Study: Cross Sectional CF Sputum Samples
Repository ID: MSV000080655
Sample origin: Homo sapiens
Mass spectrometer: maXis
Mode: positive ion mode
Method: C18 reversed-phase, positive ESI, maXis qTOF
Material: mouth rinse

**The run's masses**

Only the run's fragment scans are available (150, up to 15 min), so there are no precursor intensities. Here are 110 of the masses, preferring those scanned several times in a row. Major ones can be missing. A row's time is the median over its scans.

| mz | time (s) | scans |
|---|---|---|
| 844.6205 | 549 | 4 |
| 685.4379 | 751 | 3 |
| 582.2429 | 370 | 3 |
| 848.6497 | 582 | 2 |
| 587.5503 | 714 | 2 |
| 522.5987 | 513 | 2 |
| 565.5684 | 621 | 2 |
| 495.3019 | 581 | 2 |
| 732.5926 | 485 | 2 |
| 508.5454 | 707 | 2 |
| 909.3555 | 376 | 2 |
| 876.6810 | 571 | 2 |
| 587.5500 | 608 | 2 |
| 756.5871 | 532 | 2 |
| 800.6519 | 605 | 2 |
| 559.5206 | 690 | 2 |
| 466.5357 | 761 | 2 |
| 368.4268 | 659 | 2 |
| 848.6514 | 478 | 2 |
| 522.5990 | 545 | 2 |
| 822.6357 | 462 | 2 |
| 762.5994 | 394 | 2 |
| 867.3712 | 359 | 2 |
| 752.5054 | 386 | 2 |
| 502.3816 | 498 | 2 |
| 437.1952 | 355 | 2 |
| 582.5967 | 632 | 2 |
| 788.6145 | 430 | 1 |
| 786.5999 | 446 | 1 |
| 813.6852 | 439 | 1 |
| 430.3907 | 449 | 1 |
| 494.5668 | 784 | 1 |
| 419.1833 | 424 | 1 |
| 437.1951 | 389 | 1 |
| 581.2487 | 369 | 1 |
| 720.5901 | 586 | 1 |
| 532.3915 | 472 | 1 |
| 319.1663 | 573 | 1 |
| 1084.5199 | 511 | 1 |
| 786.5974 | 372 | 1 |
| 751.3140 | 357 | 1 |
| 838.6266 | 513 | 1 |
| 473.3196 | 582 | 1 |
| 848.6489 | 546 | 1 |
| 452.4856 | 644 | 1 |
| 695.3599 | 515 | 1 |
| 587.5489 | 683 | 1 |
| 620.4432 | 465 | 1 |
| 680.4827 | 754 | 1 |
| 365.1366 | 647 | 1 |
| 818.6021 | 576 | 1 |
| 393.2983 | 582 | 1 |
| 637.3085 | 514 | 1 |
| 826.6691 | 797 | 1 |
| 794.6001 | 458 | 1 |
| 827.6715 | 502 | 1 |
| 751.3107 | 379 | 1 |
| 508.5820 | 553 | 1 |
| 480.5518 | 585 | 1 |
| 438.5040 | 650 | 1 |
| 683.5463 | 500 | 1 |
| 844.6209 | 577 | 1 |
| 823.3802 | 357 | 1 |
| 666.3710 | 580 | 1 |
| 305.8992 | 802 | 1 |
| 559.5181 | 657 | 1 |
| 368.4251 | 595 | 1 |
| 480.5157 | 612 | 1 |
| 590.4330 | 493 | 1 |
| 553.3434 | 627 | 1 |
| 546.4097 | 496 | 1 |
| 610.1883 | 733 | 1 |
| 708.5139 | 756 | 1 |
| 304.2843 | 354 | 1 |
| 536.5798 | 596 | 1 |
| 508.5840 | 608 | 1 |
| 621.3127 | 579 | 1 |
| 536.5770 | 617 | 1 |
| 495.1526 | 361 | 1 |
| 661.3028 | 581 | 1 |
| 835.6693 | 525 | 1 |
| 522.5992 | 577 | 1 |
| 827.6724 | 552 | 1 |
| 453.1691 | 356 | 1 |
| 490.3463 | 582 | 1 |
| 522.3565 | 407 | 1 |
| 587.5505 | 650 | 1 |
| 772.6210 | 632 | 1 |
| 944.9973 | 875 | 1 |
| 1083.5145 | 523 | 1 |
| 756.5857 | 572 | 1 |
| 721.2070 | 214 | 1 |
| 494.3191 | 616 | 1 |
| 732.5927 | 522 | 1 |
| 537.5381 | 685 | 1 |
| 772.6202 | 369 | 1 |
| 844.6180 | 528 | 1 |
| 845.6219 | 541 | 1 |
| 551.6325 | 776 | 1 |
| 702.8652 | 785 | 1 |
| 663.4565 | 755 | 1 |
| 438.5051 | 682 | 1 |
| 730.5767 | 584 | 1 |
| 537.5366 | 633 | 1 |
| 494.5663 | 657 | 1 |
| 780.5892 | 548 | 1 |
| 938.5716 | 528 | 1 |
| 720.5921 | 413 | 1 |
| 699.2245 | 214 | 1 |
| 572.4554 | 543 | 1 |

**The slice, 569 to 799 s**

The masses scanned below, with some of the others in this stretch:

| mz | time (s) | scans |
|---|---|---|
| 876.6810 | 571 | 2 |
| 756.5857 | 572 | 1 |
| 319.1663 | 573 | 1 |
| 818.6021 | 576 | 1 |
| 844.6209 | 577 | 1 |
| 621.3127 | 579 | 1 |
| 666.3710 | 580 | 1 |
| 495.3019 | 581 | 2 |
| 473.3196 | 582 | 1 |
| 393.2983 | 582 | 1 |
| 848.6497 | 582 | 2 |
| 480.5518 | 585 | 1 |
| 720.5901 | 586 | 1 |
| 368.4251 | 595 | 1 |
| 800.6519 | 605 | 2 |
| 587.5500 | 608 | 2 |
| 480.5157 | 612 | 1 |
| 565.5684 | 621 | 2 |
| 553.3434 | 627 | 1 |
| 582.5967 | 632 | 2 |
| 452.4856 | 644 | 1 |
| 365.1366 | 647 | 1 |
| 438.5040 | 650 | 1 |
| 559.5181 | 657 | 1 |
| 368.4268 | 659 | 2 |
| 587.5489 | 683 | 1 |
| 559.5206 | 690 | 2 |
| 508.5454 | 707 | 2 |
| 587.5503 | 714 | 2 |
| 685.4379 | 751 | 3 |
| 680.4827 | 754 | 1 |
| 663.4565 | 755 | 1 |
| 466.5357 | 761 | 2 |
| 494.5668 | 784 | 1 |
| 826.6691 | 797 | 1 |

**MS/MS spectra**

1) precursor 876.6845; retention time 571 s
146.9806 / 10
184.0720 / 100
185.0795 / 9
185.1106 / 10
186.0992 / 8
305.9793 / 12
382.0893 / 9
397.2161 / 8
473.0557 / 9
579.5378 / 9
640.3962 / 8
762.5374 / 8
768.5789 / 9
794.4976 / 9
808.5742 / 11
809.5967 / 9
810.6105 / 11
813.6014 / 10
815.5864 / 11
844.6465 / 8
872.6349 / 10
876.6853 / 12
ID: Tentatively the lipid PC O-44:6 (C52H94NO7P, [M+H]+). Estimated probability 0.57.
Peak formulas, by exact mass: 185.0795 = C9H13O4+; 810.6105 = C50H85NO5P+; 876.6853 = C52H95NO7P+ (precursor)

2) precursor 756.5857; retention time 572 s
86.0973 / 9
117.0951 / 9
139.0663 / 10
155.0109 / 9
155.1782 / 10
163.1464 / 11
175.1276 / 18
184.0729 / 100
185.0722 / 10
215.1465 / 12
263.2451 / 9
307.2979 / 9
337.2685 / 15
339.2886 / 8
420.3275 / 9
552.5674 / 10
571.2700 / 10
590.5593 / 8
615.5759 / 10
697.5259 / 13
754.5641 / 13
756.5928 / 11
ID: Small ions: 155.1782 C11H23+, 86.0973 C5H12N+. No formula scored well. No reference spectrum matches.

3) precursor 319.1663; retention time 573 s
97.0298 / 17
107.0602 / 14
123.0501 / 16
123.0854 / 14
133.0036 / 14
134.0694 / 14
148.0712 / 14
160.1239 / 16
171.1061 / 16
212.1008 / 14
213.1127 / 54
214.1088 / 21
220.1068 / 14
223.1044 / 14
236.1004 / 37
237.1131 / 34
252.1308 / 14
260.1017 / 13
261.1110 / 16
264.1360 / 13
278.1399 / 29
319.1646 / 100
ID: Small ions: 107.0602 C6H7N2+. No formula scored well. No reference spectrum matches.

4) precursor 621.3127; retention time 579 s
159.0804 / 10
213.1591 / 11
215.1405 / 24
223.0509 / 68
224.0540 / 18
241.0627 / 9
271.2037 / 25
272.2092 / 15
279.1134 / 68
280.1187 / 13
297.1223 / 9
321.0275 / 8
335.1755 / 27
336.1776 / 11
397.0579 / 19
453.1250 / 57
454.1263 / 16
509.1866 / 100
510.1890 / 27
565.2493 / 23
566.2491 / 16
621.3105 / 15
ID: Likely formula C33H50O7P2 ([M+H]+, ion C33H51O7P2+). Estimated probability 0.92.
Peak formulas, by exact mass: 159.0804 = C11H11O+; 241.0627 = C11H14O4P+; 271.2037 = C19H27O+; 321.0275 = C11H15O7P2+; 397.0579 = C17H19O7P2+; 453.1250 = C21H27O7P2+ (C12H24 lost); 509.1866 = C25H35O7P2+ (C8H16 lost); 565.2493 = C29H43O7P2+ (C4H8 lost); 621.3105 = C33H51O7P2+ (precursor)

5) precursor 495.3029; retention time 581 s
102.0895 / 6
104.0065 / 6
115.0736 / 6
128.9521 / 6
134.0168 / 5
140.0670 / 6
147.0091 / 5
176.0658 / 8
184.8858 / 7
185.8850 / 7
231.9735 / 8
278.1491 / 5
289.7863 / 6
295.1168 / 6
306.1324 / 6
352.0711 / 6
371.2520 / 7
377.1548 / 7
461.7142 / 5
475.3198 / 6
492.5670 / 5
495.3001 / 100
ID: Best ion formula, uncertain: C29H45NaO3P+. This ion alone may not settle the call.

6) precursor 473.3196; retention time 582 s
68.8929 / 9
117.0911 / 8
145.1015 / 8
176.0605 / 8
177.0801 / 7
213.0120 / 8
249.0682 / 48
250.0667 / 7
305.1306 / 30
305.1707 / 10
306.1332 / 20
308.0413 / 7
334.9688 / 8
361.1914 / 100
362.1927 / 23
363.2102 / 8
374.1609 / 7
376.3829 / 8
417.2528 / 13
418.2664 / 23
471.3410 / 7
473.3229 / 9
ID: Likely formula C29H45O3P ([M+H]+, ion C29H46O3P+). Estimated probability 0.88.
Ranked candidates for C29H45O3P [M+H]+: 25% CC(C)(C)c1ccc(OP(C)(=O)Oc2ccc(C(C)(C)C)cc2C(C)(C)C)c(C(C)(C)C)c1; 14% bis(2,4-ditert-butylphenyl) methyl phosphite, COP(Oc1ccc(C(C)(C)C)cc1C(C)(C)C)Oc1ccc(C(C)(C)C)cc1C(C)(C)C; 11% Cc1cc(C(C)(C)C)c(OP(O)Oc2ccc(C(C)(C)C)cc2C(C)(C)C)c(C(C)(C)C)c1; 50% not listed
Peak formulas, by exact mass: 145.1015 = C11H13+; 305.1306 = C17H22O3P+ (C12H24 lost); 361.1914 = C21H30O3P+ (C8H16 lost); 363.2102 = C21H32O3P+ (C8H14 lost); 417.2528 = C25H38O3P+ (C4H8 lost); 473.3229 = C29H46O3P+ (precursor)

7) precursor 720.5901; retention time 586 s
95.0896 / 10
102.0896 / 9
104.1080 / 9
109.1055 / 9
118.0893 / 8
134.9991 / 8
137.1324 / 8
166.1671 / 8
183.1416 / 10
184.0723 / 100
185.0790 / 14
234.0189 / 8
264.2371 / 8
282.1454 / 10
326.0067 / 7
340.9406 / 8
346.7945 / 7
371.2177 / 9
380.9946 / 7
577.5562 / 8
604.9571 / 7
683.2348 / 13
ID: Level 3: PC O-32:0 | C40H82NO7P | [M+H]+.
Peak formulas, by exact mass: 104.1080 = C5H14NO+; 137.1324 = C10H17+; 282.1454 = C11H25NO5P+; 371.2177 = C16H36O7P+; 577.5562 = C38H73O3+

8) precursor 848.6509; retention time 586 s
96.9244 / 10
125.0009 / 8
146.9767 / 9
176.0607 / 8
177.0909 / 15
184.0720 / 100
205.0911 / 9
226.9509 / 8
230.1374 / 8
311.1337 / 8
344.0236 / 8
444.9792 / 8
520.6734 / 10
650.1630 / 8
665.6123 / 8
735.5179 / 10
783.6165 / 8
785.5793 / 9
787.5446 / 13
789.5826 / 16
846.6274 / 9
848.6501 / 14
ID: Tentatively the lipid PC O-42:6 (C50H90NO7P, [M+H]+). Estimated probability 0.57.
Peak formulas, by exact mass: 125.0009 = C2H6O4P+; 177.0909 = C11H13O2+; 230.1374 = C11H20NO4+; 735.5179 = C42H74NO7P+•; 785.5793 = C48H82O6P+; 789.5826 = C47H82O7P+ (C3H9N lost); 848.6501 = C50H91NO7P+ (precursor)

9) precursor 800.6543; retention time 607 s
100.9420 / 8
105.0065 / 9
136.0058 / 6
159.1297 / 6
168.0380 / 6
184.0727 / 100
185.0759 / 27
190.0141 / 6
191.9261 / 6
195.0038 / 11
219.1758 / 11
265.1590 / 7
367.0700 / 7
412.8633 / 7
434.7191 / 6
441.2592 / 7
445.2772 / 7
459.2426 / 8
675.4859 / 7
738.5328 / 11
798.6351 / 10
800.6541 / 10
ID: Level 3: PC O-38:2 | C46H90NO7P | [M+H]+. Sum composition; the individual chains are not resolved.
Peak formulas, by exact mass: 219.1758 = C15H23O+; 265.1590 = C19H21O+; 800.6541 = C46H91NO7P+ (precursor)

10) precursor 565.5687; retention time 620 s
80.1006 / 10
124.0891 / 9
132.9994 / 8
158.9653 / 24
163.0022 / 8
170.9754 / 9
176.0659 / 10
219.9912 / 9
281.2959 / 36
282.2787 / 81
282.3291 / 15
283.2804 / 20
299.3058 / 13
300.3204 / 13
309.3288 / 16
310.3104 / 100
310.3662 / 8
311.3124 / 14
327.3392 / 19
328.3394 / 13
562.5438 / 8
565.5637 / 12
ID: Best ion formula, uncertain: C36H73N2O2+. A better scan would help confirm this. Estimated probability 0.73.
Ranked candidates for C36H72N2O2 [M+H]+: 22% N-[2-(hexadecanoylamino)ethyl]octadecanamide, CCCCCCCCCCCCCCCCCC(=O)NCCNC(=O)CCCCCCCCCCCCCCC; 14% N-[4-(hexadecanoylamino)butyl]hexadecanamide, CCCCCCCCCCCCCCCC(=O)NCCCCNC(=O)CCCCCCCCCCCCCCC; 64% not listed
Peak formulas, by exact mass: 281.2959 = C18H37N2+; 282.2787 = C18H36NO+; 299.3058 = C18H39N2O+; 310.3104 = C20H40NO+; 327.3392 = C20H43N2O+; 565.5637 = C36H73N2O2+ (precursor)

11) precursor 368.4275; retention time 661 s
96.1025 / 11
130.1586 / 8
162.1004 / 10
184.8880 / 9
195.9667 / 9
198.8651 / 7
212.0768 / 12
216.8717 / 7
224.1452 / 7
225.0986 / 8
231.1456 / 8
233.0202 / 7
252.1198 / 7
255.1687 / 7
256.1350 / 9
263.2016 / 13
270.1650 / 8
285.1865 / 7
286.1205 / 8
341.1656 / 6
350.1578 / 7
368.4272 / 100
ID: Best ion formula, uncertain: C25H54N+. A better scan would help confirm this.

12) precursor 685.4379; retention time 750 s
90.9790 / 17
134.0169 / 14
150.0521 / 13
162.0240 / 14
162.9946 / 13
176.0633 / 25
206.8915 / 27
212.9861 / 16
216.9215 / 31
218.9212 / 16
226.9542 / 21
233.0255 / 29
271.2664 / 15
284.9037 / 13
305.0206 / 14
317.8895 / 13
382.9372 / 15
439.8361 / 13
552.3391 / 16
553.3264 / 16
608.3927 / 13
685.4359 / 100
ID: Best ion formula, uncertain: C42H63NaO4P+. This ion alone may not settle the call. Some main peaks are unassigned, so the spectrum may be mixed.

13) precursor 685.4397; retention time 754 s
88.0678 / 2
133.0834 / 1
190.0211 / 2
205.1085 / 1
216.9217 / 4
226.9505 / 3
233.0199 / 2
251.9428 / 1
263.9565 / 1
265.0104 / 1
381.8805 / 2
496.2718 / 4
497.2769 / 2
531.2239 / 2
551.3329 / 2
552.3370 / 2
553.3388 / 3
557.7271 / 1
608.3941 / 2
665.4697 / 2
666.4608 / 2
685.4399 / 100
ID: Best ion formula, uncertain: C42H63NaO4P+. This ion alone may not settle the call.

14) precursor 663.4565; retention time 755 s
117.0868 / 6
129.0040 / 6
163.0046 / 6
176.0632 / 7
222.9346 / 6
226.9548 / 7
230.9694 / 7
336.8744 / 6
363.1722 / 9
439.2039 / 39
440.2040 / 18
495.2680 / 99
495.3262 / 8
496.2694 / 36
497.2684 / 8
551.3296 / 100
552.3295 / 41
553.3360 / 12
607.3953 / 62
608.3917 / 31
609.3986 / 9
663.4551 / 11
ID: Likely Tris(2,4-di-tert-butylphenyl)phosphate, CC(C)(C)c1ccc(OP(=O)(Oc2ccc(C(C)(C)C)cc2C(C)(C)C)Oc2ccc(C(C)(C)C)cc2C(C)(C)C)c(C(C)(C)C)c1 (C42H63O4P, [M+H]+). Estimated probability 0.80.
Ranked candidates for C42H63O4P [M+H]+: 80% Tris(2,4-di-tert-butylphenyl)phosphate, CC(C)(C)c1ccc(OP(=O)(Oc2ccc(C(C)(C)C)cc2C(C)(C)C)Oc2ccc(C(C)(C)C)cc2C(C)(C)C)c(C(C)(C)C)c1; 20% not listed
Peak formulas, by exact mass: 439.2039 = C26H32O4P+; 495.2680 = C30H40O4P+ (C12H24 lost); 551.3296 = C34H48O4P+ (C8H16 lost); 663.4551 = C42H64O4P+ (precursor)

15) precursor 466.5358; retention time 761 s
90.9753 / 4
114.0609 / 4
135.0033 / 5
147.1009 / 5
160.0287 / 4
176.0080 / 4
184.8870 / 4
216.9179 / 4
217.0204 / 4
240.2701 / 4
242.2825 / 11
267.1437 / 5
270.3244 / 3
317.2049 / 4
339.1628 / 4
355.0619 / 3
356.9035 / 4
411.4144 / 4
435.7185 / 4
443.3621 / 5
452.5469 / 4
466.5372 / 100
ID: Best ion formula, uncertain: C32H68N+.

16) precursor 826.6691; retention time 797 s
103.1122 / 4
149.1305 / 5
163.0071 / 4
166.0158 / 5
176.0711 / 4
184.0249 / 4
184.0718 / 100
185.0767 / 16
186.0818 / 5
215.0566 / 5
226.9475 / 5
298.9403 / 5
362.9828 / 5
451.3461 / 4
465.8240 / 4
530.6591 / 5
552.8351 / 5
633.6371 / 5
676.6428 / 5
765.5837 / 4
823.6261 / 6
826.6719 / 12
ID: ether phosphatidylcholine; PC O-40:3; C48H92NO7P; [M+H]+.
Peak formulas, by exact mass: 103.1122 = C6H15O+; 176.0711 = C10H10NO2+; 633.6371 = C46H81+; 676.6428 = C47H82NO+; 826.6719 = C48H93NO7P+ (precursor)

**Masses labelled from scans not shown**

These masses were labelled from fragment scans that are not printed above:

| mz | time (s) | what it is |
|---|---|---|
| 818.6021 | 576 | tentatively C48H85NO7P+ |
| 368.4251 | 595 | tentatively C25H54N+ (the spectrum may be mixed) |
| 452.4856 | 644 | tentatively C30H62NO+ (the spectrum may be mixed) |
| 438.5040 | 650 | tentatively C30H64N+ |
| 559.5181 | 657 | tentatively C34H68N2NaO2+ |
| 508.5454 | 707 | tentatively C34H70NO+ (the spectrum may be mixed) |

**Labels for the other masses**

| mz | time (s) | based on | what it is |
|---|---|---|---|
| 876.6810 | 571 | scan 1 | tentatively PC O-44:6, C52H94NO7P [M+H]+ |
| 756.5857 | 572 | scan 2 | unassigned |
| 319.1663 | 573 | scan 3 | unassigned |
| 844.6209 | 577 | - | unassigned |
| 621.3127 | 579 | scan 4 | probably C33H50O7P2 [M+H]+ |
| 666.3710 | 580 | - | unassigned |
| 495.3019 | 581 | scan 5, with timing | probably [M+Na]+ of the molecule that gives 473.3196 (C29H45O3P) |
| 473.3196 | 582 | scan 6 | probably C29H45O3P [M+H]+ |
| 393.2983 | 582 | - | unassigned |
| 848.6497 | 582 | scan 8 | tentatively PC O-42:6, C50H90NO7P [M+H]+ |
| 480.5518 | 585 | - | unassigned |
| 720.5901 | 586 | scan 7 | PC O-32:0, C40H82NO7P [M+H]+ |
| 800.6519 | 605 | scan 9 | PC O-38:2, C46H90NO7P [M+H]+ |
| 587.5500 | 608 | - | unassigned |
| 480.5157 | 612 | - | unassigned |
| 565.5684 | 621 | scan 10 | tentatively C36H73N2O2+ |
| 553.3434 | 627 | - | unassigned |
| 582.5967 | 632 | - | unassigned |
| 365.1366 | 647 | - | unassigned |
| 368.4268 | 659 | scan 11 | tentatively C25H54N+ |
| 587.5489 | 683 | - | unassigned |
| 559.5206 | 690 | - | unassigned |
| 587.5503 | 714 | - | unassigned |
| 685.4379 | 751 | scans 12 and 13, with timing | probably [M+Na]+ of the molecule that gives 663.4565 (likely Tris(2,4-di-tert-butylphenyl)phosphate), usually a lab contaminant |
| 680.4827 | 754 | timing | probably [M+NH4]+ of the molecule that gives 663.4565 (likely Tris(2,4-di-tert-butylphenyl)phosphate), usually a lab contaminant |
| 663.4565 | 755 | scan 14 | likely Tris(2,4-di-tert-butylphenyl)phosphate, C42H63O4P [M+H]+, usually a lab contaminant |
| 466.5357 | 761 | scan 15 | tentatively C32H68N+ |
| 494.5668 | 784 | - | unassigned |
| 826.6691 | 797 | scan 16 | PC O-40:3, C48H92NO7P [M+H]+ |

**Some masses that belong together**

- At 582 s, 2 masses probably come from one molecule, C29H45O3P: 473.3196 [M+H]+ and 495.3019 [M+Na]+.
- At 755 s, 3 masses probably come from one molecule, likely Tris(2,4-di-tert-butylphenyl)phosphate (C42H63O4P), usually a lab contaminant: 663.4565 [M+H]+, 685.4379 [M+Na]+ and 680.4827 [M+NH4]+.